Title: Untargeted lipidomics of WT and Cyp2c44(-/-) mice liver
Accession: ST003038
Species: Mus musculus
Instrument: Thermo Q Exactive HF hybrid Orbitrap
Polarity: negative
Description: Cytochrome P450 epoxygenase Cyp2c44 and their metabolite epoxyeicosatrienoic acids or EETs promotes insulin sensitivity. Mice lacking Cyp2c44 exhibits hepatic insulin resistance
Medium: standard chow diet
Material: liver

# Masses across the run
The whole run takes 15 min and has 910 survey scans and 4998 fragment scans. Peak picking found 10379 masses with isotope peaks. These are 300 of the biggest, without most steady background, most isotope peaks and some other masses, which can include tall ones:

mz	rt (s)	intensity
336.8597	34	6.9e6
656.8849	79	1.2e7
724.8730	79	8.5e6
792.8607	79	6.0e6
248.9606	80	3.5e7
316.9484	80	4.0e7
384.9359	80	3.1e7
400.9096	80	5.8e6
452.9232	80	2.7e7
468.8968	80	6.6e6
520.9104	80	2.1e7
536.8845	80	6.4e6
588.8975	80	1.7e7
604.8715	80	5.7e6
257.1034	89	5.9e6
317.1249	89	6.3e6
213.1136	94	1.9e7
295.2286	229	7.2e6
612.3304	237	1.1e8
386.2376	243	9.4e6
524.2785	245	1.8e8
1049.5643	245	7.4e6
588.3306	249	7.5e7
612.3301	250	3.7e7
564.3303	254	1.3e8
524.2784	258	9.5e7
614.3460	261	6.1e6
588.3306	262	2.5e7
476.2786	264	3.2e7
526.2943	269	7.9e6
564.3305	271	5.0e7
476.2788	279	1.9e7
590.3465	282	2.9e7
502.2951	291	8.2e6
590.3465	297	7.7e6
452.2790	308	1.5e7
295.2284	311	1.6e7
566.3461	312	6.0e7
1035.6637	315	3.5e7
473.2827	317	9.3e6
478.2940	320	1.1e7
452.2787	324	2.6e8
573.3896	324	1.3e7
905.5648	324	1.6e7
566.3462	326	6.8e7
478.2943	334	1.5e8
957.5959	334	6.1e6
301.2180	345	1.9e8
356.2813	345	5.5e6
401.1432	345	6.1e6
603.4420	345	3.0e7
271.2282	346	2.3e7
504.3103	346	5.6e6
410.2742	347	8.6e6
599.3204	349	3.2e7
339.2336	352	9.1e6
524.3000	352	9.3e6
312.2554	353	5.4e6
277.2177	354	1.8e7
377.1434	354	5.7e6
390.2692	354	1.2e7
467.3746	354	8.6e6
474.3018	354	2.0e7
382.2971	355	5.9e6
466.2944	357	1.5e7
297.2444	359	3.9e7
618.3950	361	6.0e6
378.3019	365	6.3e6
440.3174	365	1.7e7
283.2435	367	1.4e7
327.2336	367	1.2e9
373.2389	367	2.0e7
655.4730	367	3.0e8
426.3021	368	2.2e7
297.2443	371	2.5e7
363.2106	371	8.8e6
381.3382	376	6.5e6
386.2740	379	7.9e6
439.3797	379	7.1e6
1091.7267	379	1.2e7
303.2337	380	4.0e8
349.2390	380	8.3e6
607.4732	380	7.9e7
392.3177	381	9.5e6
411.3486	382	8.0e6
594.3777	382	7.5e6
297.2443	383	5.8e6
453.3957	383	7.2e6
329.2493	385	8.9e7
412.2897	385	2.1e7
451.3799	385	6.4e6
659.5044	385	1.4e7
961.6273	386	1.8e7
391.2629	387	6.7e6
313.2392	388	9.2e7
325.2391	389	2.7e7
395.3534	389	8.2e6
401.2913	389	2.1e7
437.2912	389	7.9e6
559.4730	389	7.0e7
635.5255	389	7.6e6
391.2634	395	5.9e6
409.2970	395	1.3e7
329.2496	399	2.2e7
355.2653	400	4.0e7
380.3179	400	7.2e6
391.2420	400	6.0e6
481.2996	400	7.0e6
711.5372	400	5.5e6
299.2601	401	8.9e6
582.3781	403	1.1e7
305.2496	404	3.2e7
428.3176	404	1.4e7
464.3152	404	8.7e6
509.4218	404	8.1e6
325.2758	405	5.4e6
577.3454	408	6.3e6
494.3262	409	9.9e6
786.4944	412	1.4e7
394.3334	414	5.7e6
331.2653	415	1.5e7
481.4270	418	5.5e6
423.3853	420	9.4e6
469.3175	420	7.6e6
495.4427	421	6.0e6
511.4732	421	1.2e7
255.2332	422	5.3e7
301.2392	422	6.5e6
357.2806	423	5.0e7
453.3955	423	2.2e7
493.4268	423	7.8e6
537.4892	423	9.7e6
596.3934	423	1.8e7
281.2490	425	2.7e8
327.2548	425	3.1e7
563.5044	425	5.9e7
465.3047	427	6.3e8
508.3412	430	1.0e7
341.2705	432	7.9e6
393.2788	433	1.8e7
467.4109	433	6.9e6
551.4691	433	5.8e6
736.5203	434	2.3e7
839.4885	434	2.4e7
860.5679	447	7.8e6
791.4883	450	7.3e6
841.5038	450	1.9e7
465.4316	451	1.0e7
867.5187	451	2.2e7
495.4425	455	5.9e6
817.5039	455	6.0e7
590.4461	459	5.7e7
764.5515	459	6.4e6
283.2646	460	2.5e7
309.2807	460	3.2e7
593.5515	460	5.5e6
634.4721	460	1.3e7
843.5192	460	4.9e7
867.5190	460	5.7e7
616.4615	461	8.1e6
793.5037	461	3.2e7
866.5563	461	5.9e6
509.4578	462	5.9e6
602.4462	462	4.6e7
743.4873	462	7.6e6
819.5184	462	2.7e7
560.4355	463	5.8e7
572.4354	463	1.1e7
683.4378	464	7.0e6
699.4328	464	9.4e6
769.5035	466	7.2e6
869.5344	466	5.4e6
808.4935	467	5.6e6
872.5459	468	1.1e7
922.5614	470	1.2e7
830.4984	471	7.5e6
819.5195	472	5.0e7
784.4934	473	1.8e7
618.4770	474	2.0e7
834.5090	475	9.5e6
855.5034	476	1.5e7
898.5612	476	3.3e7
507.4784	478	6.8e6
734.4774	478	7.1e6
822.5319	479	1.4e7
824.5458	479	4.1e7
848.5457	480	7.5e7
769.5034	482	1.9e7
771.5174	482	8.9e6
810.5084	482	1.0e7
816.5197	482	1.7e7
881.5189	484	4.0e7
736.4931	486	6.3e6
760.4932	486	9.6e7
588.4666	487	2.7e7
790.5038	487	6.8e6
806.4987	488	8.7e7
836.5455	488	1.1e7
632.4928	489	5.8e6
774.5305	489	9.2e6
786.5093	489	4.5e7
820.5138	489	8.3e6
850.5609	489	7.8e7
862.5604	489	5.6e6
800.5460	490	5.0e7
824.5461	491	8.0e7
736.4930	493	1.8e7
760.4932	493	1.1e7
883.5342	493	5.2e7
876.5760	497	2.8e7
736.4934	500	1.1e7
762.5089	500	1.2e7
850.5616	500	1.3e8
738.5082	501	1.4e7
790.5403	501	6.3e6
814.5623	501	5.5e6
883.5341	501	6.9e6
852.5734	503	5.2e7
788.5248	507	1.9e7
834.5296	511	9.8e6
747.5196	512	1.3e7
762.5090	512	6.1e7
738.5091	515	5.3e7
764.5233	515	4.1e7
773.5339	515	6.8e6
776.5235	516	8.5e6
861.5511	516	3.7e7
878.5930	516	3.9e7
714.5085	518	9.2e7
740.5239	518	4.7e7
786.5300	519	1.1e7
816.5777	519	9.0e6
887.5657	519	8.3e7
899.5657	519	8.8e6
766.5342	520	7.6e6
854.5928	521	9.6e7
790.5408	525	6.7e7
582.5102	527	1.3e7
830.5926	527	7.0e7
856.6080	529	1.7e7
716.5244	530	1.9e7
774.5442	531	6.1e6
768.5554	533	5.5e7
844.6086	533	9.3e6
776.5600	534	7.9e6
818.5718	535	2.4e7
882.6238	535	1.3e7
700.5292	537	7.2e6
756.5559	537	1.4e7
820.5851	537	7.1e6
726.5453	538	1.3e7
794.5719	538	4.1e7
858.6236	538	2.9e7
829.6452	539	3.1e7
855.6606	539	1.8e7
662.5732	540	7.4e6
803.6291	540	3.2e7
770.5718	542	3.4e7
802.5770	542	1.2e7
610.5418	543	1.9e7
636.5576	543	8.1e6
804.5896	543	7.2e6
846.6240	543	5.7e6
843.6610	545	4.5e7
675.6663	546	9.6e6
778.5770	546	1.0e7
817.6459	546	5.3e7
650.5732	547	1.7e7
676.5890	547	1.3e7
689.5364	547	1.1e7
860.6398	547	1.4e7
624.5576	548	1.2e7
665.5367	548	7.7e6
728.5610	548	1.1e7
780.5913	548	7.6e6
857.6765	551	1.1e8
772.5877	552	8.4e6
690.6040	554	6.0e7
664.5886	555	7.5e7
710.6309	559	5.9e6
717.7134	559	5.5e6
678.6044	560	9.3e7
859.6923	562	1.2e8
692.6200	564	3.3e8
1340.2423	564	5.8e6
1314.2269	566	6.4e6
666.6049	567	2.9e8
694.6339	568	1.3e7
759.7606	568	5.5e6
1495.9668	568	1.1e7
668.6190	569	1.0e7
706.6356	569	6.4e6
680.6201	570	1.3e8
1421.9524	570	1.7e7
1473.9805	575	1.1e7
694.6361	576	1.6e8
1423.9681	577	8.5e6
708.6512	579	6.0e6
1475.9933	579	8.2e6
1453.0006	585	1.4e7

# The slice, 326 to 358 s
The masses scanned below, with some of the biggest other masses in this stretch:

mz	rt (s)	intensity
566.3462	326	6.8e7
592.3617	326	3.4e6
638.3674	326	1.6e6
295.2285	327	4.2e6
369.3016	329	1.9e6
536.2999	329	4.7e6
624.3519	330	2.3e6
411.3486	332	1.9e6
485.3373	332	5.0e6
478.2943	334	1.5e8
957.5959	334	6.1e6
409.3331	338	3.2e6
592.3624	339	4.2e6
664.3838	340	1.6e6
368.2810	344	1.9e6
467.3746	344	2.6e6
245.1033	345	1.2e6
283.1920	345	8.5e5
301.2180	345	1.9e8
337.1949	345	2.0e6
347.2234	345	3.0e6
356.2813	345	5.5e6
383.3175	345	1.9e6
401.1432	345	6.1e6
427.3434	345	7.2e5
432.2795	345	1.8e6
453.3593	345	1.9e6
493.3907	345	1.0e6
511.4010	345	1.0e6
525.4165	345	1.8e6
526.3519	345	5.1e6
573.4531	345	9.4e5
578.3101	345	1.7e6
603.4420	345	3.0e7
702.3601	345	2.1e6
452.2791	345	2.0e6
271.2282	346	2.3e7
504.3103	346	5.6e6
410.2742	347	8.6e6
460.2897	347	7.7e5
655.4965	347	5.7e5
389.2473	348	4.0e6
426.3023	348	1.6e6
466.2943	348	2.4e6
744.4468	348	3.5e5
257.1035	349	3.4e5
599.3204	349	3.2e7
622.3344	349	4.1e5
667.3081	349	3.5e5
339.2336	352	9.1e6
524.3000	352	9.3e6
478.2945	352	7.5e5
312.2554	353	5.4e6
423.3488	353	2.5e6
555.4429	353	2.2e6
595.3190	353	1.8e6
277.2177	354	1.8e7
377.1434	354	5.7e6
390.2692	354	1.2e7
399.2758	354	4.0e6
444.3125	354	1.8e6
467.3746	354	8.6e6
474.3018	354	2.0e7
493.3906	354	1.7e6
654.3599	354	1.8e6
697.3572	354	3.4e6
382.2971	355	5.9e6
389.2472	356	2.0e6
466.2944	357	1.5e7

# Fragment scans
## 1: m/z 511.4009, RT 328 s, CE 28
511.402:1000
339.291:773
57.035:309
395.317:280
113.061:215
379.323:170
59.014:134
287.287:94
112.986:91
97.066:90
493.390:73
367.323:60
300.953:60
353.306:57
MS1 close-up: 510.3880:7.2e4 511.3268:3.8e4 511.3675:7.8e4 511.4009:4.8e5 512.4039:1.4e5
Likely formula C30H56O6 ([M-H]-, ion C30H55O6-).
Peaks:
- m/z 57.035 C3H5O-
- m/z 59.014 C2H3O2-
- m/z 97.066 C6H9O-
- m/z 113.061 C6H9O2-
- m/z 339.291 C21H39O3- loss of C9H16O3
- m/z 353.306 C22H41O3- loss of C8H14O3
- m/z 367.323 C23H43O3- loss of C7H12O3
- m/z 379.323 C24H43O3- loss of C6H12O3
- m/z 395.317 C24H43O4- loss of C6H12O2
- m/z 493.390 C30H53O5- loss of H2O
- m/z 511.402 C30H55O6- precursor

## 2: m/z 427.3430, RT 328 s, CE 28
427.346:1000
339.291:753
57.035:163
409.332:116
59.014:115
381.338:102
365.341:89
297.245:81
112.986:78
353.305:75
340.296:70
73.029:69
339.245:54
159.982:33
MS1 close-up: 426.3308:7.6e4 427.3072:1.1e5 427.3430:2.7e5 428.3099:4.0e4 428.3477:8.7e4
Ion formula C25H47O5-; adduct and structure open.
Peaks:
- m/z 57.035 C3H5O-
- m/z 59.014 C2H3O2-
- m/z 73.029 C3H5O2-
- m/z 297.245 C18H33O3- loss of C7H14O2
- m/z 339.291 C21H39O3- loss of C4H8O2
- m/z 381.338 C24H45O3- loss of CH2O2
- m/z 409.332 C25H45O4- loss of H2O
- m/z 427.346 C25H47O5- precursor

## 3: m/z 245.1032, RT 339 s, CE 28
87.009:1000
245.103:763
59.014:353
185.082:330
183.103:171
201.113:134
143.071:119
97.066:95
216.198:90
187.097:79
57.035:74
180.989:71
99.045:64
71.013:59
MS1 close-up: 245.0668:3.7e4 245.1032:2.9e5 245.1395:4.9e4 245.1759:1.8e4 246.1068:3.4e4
Ion formula C11H17O6-; adduct and structure open.
Peaks:
- m/z 57.035 C3H5O- loss of C8H12O5
- m/z 59.014 C2H3O2- loss of C9H14O4
- m/z 87.009 C3H3O3- loss of C8H14O3
- m/z 97.066 C6H9O- loss of C5H8O5
- m/z 99.045 C5H7O2- loss of C6H10O4
- m/z 143.071 C7H11O3- loss of C4H6O3
- m/z 183.103 C10H15O3- loss of CH2O3
- m/z 185.082 C9H13O4- loss of C2H4O2
- m/z 187.097 C9H15O4- loss of C2H2O2
- m/z 201.113 C10H17O4- loss of CO2
- m/z 245.103 C11H17O6- precursor

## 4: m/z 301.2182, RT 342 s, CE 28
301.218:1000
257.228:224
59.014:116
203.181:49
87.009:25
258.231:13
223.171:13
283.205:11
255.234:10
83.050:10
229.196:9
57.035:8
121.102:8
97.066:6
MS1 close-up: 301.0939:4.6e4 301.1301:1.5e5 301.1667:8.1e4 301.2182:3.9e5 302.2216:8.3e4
[M-H]- of FA 20:5, C20H30O2.
Peaks:
- m/z 59.014 C2H3O2-
- m/z 83.050 C5H7O-
- m/z 203.181 C15H23- loss of C5H6O2
- m/z 223.171 C14H23O2- loss of C6H6
- m/z 257.228 C19H29- loss of CO2
- m/z 301.218 C20H29O2- precursor

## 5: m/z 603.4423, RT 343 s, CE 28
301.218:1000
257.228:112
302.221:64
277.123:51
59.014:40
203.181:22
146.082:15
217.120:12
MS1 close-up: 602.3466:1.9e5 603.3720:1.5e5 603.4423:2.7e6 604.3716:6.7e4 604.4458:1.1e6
Appears at about the same time as scan 4, and the two masses fit one molecule, C20H30O2, as [M-H]- there and [2M-H]- here. The ion is then C40H59O4-.
Peaks:
- m/z 257.228 C19H29-
- m/z 277.123 C19H17O2-
- m/z 301.218 C20H29O2-

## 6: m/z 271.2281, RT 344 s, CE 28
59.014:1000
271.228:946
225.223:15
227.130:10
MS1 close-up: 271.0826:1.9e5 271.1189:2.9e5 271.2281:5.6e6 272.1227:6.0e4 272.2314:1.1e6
Ion formula probably C16H31O3-.
Peaks:
- m/z 59.014 C2H3O2-
- m/z 271.228 C16H31O3- precursor

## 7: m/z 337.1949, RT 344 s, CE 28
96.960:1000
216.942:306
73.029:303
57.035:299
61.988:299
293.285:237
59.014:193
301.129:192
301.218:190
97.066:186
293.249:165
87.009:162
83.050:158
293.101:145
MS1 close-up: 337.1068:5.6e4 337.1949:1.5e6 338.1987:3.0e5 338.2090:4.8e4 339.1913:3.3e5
Appears at about the same time as scan 4, and together they fit one molecule, C20H30O2, as [M-H]- there and [M+Cl]- here. So this ion is probably C20H30ClO2-.

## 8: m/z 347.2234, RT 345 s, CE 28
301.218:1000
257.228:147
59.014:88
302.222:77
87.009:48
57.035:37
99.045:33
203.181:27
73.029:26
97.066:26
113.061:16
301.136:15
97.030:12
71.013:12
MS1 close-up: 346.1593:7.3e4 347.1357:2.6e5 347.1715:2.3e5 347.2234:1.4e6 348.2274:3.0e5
Ion formula C21H31O4-; adduct and structure open.
Peaks:
- m/z 59.014 C2H3O2-
- m/z 87.009 C3H3O3-
- m/z 257.228 C19H29- loss of C2H2O4
- m/z 301.218 C20H29O2- loss of CH2O2

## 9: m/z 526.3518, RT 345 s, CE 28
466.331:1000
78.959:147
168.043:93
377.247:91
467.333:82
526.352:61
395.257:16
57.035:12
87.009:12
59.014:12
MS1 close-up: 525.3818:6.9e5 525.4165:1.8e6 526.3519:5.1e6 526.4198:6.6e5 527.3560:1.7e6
Ion formula C25H53NO8P-; adduct and structure open. Likely class: Glycerophospholipids.
Peaks:
- m/z 78.959 O3P-
- m/z 168.043 C4H11NO4P-
- m/z 377.247 C19H38O5P- loss of C6H15NO3
- m/z 466.331 C23H49NO6P- loss of C2H4O2
- m/z 526.352 C25H53NO8P- precursor

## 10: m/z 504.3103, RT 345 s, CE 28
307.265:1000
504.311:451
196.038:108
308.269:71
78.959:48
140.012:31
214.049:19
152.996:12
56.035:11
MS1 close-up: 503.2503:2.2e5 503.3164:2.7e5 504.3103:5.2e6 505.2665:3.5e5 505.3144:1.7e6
Fragments are those of a lysophosphatidylethanolamine. Mass fits LPE 20:2, C25H48NO7P, as [M-H]-. Double-bond position and branching are not determined.
Peaks:
- m/z 78.959 O3P-
- m/z 196.038 C5H11NO5P-
- m/z 307.265 C20H35O2- loss of C5H12NO5P
- m/z 504.311 C25H47NO7P- precursor

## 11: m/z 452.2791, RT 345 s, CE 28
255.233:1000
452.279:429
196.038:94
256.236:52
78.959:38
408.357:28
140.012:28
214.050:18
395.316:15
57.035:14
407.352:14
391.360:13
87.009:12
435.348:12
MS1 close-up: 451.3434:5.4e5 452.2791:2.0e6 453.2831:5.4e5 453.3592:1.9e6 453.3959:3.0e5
[M-H]- of LPE 16:0, C21H44NO7P (rule-based lipid annotation). The spectrum gives chain length, not branching or attachment site.
Peaks:
- m/z 196.038 C5H11NO5P-
- m/z 255.233 C16H31O2- loss of C5H12NO5P
- m/z 452.279 C21H43NO7P- precursor

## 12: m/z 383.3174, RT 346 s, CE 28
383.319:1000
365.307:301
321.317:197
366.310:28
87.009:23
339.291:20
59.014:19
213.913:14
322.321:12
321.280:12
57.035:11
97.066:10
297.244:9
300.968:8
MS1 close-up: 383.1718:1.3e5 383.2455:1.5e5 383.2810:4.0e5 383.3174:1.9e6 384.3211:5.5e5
Likely formula C23H44O4 ([M-H]-, ion C23H43O4-).
Peaks:
- m/z 59.014 C2H3O2-
- m/z 87.009 C3H3O3-
- m/z 321.280 C21H37O2- loss of C2H6O2
- m/z 321.317 C22H41O- loss of CH2O3
- m/z 339.291 C21H39O3- loss of C2H4O
- m/z 365.307 C23H41O3- loss of H2O
- m/z 383.319 C23H43O4- precursor

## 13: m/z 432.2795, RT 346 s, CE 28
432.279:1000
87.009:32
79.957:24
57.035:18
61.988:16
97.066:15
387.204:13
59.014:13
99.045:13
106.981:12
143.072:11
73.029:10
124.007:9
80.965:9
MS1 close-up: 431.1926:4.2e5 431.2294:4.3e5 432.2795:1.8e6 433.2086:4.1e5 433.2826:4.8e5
By mass alone: 143.072 C7H11O3-, 99.045 C5H7O2-, 97.066 C6H9O-, 87.009 C3H3O3-, 59.014 C2H3O2-, 57.035 C3H5O-. Ranked ion formulas (unconfirmed): C22H42NO5S-, score 0.50.

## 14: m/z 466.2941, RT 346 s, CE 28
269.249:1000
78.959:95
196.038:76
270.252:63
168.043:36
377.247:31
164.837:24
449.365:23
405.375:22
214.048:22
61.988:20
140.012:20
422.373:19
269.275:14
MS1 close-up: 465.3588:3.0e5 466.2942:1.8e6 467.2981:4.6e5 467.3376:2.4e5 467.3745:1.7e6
LPE 17:0, C22H46NO7P, [M-H]-; lysophosphatidylethanolamine by its class-specific fragments.
Peaks:
- m/z 78.959 O3P-
- m/z 196.038 C5H11NO5P-
- m/z 269.249 C17H33O2- loss of C5H12NO5P

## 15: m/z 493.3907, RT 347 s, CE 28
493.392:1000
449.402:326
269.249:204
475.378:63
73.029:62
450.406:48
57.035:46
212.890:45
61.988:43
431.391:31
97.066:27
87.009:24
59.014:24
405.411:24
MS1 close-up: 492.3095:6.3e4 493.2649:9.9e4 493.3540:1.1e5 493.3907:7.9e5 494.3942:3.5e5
This mass peaks at the same time as that of scan 1, and together they fit one molecule, C30H56O6, as [M-H]- there and [M-H-H2O]- here. So this ion is probably C30H53O5-.
Peaks:
- m/z 57.035 C3H5O-
- m/z 59.014 C2H3O2-
- m/z 73.029 C3H5O2-
- m/z 87.009 C3H3O3-
- m/z 97.066 C6H9O-
- m/z 269.249 C17H33O2-
- m/z 405.411 C28H53O- loss of C2O4
- m/z 431.391 C29H51O2- loss of CH2O3
- m/z 449.402 C29H53O3- loss of CO2
- m/z 475.378 C30H51O4- loss of H2O
- m/z 493.392 C30H53O5- precursor

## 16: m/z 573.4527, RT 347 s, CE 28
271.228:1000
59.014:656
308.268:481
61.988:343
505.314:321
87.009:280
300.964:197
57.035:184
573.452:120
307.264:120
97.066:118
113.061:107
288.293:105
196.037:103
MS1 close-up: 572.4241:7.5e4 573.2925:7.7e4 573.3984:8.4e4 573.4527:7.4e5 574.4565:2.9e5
By mass alone: 113.061 C6H9O2-, 97.066 C6H9O-, 87.009 C3H3O3-, 59.014 C2H3O2-, 57.035 C3H5O-.

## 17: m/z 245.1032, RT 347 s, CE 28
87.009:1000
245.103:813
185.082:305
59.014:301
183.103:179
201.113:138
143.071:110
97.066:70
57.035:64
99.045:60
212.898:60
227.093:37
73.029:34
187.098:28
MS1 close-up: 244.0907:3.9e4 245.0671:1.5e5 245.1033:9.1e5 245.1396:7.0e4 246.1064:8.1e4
Ion formula C11H17O6-; adduct and structure open.
Peaks:
- m/z 57.035 C3H5O- loss of C8H12O5
- m/z 59.014 C2H3O2- loss of C9H14O4
- m/z 87.009 C3H3O3- loss of C8H14O3
- m/z 97.066 C6H9O- loss of C5H8O5
- m/z 99.045 C5H7O2- loss of C6H10O4
- m/z 143.071 C7H11O3- loss of C4H6O3
- m/z 183.103 C10H15O3- loss of CH2O3
- m/z 185.082 C9H13O4- loss of C2H4O2
- m/z 201.113 C10H17O4- loss of CO2
- m/z 245.103 C11H17O6- precursor

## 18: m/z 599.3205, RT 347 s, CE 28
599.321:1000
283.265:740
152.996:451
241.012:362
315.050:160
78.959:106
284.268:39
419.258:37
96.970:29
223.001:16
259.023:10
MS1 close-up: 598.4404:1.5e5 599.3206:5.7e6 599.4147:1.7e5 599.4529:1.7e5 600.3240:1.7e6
Level 3: LPI 18:0 | C27H53O12P | [M-H]-. The spectrum gives chain length, not branching or attachment site.
Peaks:
- m/z 78.959 O3P-
- m/z 152.996 C3H6O5P-
- m/z 241.012 C6H10O8P-
- m/z 283.265 C18H35O2-
- m/z 315.050 C9H16O10P-
- m/z 419.258 C21H40O6P- loss of C6H12O6
- m/z 599.321 C27H52O12P- precursor

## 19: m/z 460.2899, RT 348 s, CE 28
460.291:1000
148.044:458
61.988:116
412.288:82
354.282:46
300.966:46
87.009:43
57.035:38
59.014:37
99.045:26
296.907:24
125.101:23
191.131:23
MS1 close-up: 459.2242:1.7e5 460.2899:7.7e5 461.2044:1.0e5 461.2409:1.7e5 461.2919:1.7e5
Ion formula probably C27H42NO3S-. Likely class: Carboxylic acids and derivatives.
Peaks:
- m/z 57.035 C3H5O-
- m/z 59.014 C2H3O2-
- m/z 87.009 C3H3O3-
- m/z 99.045 C5H7O2-
- m/z 148.044 C5H10NO2S-
- m/z 354.282 C24H36NO- loss of C3H6O2S
- m/z 412.288 C26H38NO3- loss of CH4S
- m/z 460.291 C27H42NO3S- precursor

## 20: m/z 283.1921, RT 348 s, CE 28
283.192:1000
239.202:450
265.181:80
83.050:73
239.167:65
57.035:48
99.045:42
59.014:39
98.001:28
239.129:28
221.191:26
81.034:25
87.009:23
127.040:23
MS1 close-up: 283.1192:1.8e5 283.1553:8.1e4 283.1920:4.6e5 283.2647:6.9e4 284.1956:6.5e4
Likely formula C16H28O4 ([M-H]-, ion C16H27O4-).
Peaks:
- m/z 57.035 C3H5O-
- m/z 59.014 C2H3O2-
- m/z 81.034 C5H5O-
- m/z 83.050 C5H7O-
- m/z 87.009 C3H3O3- loss of C13H24O
- m/z 99.045 C5H7O2- loss of C11H20O2
- m/z 127.040 C6H7O3- loss of C10H20O
- m/z 221.191 C15H25O- loss of CH2O3
- m/z 239.129 C13H19O4- loss of C3H8
- m/z 239.202 C15H27O2- loss of CO2
- m/z 265.181 C16H25O3- loss of H2O
- m/z 283.192 C16H27O4- precursor

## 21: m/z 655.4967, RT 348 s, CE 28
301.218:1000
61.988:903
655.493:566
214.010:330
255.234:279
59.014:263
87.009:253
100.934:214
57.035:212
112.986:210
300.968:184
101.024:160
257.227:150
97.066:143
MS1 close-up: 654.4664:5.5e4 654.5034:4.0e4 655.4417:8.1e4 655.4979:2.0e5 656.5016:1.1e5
By mass alone: 101.024 C4H5O3-, 97.066 C6H9O-, 87.009 C3H3O3-, 59.014 C2H3O2-, 57.035 C3H5O-.

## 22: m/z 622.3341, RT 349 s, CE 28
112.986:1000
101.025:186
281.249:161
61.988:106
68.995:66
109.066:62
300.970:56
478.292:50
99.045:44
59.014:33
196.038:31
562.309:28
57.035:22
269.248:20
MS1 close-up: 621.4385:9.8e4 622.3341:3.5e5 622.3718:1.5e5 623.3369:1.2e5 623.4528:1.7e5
By mass alone: 109.066 C7H9O-, 101.025 C4H5O3-.

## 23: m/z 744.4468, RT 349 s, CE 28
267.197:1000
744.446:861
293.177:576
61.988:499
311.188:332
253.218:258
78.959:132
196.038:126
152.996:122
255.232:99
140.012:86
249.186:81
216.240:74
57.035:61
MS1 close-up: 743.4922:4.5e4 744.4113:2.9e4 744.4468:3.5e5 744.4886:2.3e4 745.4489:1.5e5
Precursor ion composition C38H67NO11P-; no structure assigned.
Peaks:
- m/z 57.035 C3H5O-
- m/z 78.959 O3P-
- m/z 140.012 C2H7NO4P-
- m/z 152.996 C3H6O5P-
- m/z 196.038 C5H11NO5P-
- m/z 249.186 C16H25O2-
- m/z 253.218 C16H29O2-
- m/z 255.232 C16H31O2-
- m/z 267.197 C16H27O3-
- m/z 293.177 C17H25O4-
- m/z 311.188 C17H27O5-
- m/z 744.446 C38H67NO11P- precursor

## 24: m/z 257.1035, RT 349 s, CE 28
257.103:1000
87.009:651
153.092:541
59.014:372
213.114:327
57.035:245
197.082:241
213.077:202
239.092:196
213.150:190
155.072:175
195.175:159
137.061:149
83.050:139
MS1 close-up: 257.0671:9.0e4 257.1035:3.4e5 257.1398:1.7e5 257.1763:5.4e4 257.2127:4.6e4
Ion formula C12H17O6-; adduct and structure open.
Peaks:
- m/z 57.035 C3H5O-
- m/z 59.014 C2H3O2- loss of C10H14O4
- m/z 83.050 C5H7O- loss of C7H10O5
- m/z 87.009 C3H3O3- loss of C9H14O3
- m/z 137.061 C8H9O2- loss of C4H8O4
- m/z 153.092 C9H13O2- loss of C3H4O4
- m/z 155.072 C8H11O3- loss of C4H6O3
- m/z 197.082 C10H13O4- loss of C2H4O2
- m/z 213.077 C10H13O5- loss of C2H4O
- m/z 213.114 C11H17O4- loss of CO2
- m/z 239.092 C12H15O5- loss of H2O
- m/z 257.103 C12H17O6- precursor

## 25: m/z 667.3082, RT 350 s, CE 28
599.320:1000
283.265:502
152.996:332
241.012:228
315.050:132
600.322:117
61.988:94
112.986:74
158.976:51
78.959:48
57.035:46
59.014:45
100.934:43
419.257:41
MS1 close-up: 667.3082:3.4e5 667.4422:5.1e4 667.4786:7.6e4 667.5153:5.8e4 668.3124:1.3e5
Elutes with scan 18, and the two masses fit one molecule, C27H53O12P, as [M-H]- there and [M-H+HCOONa]- here. A weak lead: LPI 18:0, C27H53O12P, [M-H+HCOONa]-. Another ion of the same compound would help confirm this.
Peaks:
- m/z 57.035 C3H5O-
- m/z 59.014 C2H3O2-
- m/z 78.959 O3P-
- m/z 112.986 C2H2NaO4-
- m/z 283.265 C18H35O2-

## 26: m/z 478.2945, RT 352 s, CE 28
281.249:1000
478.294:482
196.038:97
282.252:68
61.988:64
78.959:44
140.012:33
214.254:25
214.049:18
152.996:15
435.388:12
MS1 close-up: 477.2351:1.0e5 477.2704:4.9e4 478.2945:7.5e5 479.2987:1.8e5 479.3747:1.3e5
lysophosphatidylethanolamine; LPE 18:1; C23H46NO7P; [M-H]-.
Peaks:
- m/z 78.959 O3P-
- m/z 196.038 C5H11NO5P-
- m/z 281.249 C18H33O2- loss of C5H12NO5P
- m/z 478.294 C23H45NO7P- precursor

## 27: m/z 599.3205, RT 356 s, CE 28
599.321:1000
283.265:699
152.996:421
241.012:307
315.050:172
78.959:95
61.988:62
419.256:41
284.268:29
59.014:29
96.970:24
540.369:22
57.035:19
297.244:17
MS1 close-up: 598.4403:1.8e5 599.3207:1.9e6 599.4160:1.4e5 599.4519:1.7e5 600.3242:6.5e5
Fragments are those of a lysophosphatidylinositol. Mass fits LPI 18:0, C27H53O12P, as [M-H]-. Branching and the place of the chain on the backbone are not determined.
Peaks:
- m/z 59.014 C2H3O2-
- m/z 78.959 O3P-
- m/z 152.996 C3H6O5P-
- m/z 241.012 C6H10O8P-
- m/z 283.265 C18H35O2-
- m/z 315.050 C9H16O10P-
- m/z 599.321 C27H52O12P- precursor

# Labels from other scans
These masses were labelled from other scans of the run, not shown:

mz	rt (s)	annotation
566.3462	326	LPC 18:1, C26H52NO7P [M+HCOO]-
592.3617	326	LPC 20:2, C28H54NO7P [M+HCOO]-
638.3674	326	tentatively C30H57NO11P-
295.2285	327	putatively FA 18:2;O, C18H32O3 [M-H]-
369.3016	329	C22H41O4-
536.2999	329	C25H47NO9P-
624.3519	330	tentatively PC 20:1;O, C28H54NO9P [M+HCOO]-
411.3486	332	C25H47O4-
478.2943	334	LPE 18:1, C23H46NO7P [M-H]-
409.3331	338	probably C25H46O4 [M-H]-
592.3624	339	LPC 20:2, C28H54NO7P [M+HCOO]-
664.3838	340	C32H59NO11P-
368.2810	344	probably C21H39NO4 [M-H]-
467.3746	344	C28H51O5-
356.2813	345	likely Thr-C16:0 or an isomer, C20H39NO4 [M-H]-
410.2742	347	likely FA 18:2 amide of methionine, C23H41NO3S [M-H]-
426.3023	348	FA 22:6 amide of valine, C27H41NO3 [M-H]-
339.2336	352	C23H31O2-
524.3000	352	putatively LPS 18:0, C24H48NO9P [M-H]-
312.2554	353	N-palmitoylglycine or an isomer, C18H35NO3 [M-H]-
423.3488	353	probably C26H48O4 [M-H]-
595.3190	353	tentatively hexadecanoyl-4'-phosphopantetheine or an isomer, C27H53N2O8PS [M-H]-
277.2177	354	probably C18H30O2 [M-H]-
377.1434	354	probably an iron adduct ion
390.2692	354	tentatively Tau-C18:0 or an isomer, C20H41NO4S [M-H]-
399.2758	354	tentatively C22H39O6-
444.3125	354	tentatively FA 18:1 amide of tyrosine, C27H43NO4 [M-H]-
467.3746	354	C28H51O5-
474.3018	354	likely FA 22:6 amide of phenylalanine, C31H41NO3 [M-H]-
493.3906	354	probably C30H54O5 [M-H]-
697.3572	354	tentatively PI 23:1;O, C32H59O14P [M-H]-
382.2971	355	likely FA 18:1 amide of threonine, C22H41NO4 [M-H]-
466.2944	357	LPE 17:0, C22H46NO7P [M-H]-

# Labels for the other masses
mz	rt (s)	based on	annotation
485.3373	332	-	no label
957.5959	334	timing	probably [2M-H]- of the molecule that gives 478.2943 (LPE 18:1)
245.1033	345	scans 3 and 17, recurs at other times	C11H17O6- (perhaps background, or a peak's tail)
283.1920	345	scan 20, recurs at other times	probably C16H28O4 [M-H]- (perhaps background, or a peak's tail)
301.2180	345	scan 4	FA 20:5, C20H30O2 [M-H]-
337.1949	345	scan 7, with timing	probably [M+Cl]- of the molecule that gives 301.2180 (FA 20:5)
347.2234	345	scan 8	C21H31O4-
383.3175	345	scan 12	probably C23H44O4 [M-H]-
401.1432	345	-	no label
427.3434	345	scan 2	C25H47O5-
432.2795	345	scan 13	no label
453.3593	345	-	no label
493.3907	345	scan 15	C30H53O5-
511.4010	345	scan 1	probably C30H56O6 [M-H]-
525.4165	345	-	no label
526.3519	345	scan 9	C25H53NO8P-
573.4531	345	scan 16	no label
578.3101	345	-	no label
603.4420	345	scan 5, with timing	probably [2M-H]- of the molecule that gives 301.2180 (FA 20:5)
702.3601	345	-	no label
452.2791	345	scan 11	LPE 16:0, C21H44NO7P [M-H]-
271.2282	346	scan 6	tentatively C16H31O3-
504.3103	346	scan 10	LPE 20:2, C25H48NO7P [M-H]-
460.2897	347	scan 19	tentatively C27H42NO3S-
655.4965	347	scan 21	no label
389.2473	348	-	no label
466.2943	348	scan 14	LPE 17:0, C22H46NO7P [M-H]-
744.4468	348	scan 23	C38H67NO11P-
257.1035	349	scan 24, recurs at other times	C12H17O6- (perhaps background, or a peak's tail)
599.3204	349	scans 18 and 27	LPI 18:0, C27H53O12P [M-H]-
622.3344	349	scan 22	no label
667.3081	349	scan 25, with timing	probably [M-H+HCOONa]- of the molecule that gives 599.3204 (LPI 18:0)
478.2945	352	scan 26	LPE 18:1, C23H46NO7P [M-H]-
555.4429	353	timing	probably [2M-H]- of the molecule that gives 277.2177 (C18H30O2)
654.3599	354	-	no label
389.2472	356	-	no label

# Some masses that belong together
- At 334 s, 2 masses probably come from one molecule, LPE 18:1 (C23H46NO7P): 478.2943 [M-H]- and 957.5959 [2M-H]-.
- At 345 s, 3 masses probably come from one molecule, FA 20:5 (C20H30O2): 301.2180 [M-H]-, 337.1949 [M+Cl]- and 603.4420 [2M-H]-.
- At 349 s, 2 masses probably come from one molecule, LPI 18:0 (C27H53O12P): 599.3204 [M-H]- and 667.3081 [M-H+HCOONa]-.
- At 354 s, 2 masses probably come from one molecule, C18H30O2: 277.2177 [M-H]- and 555.4429 [2M-H]-.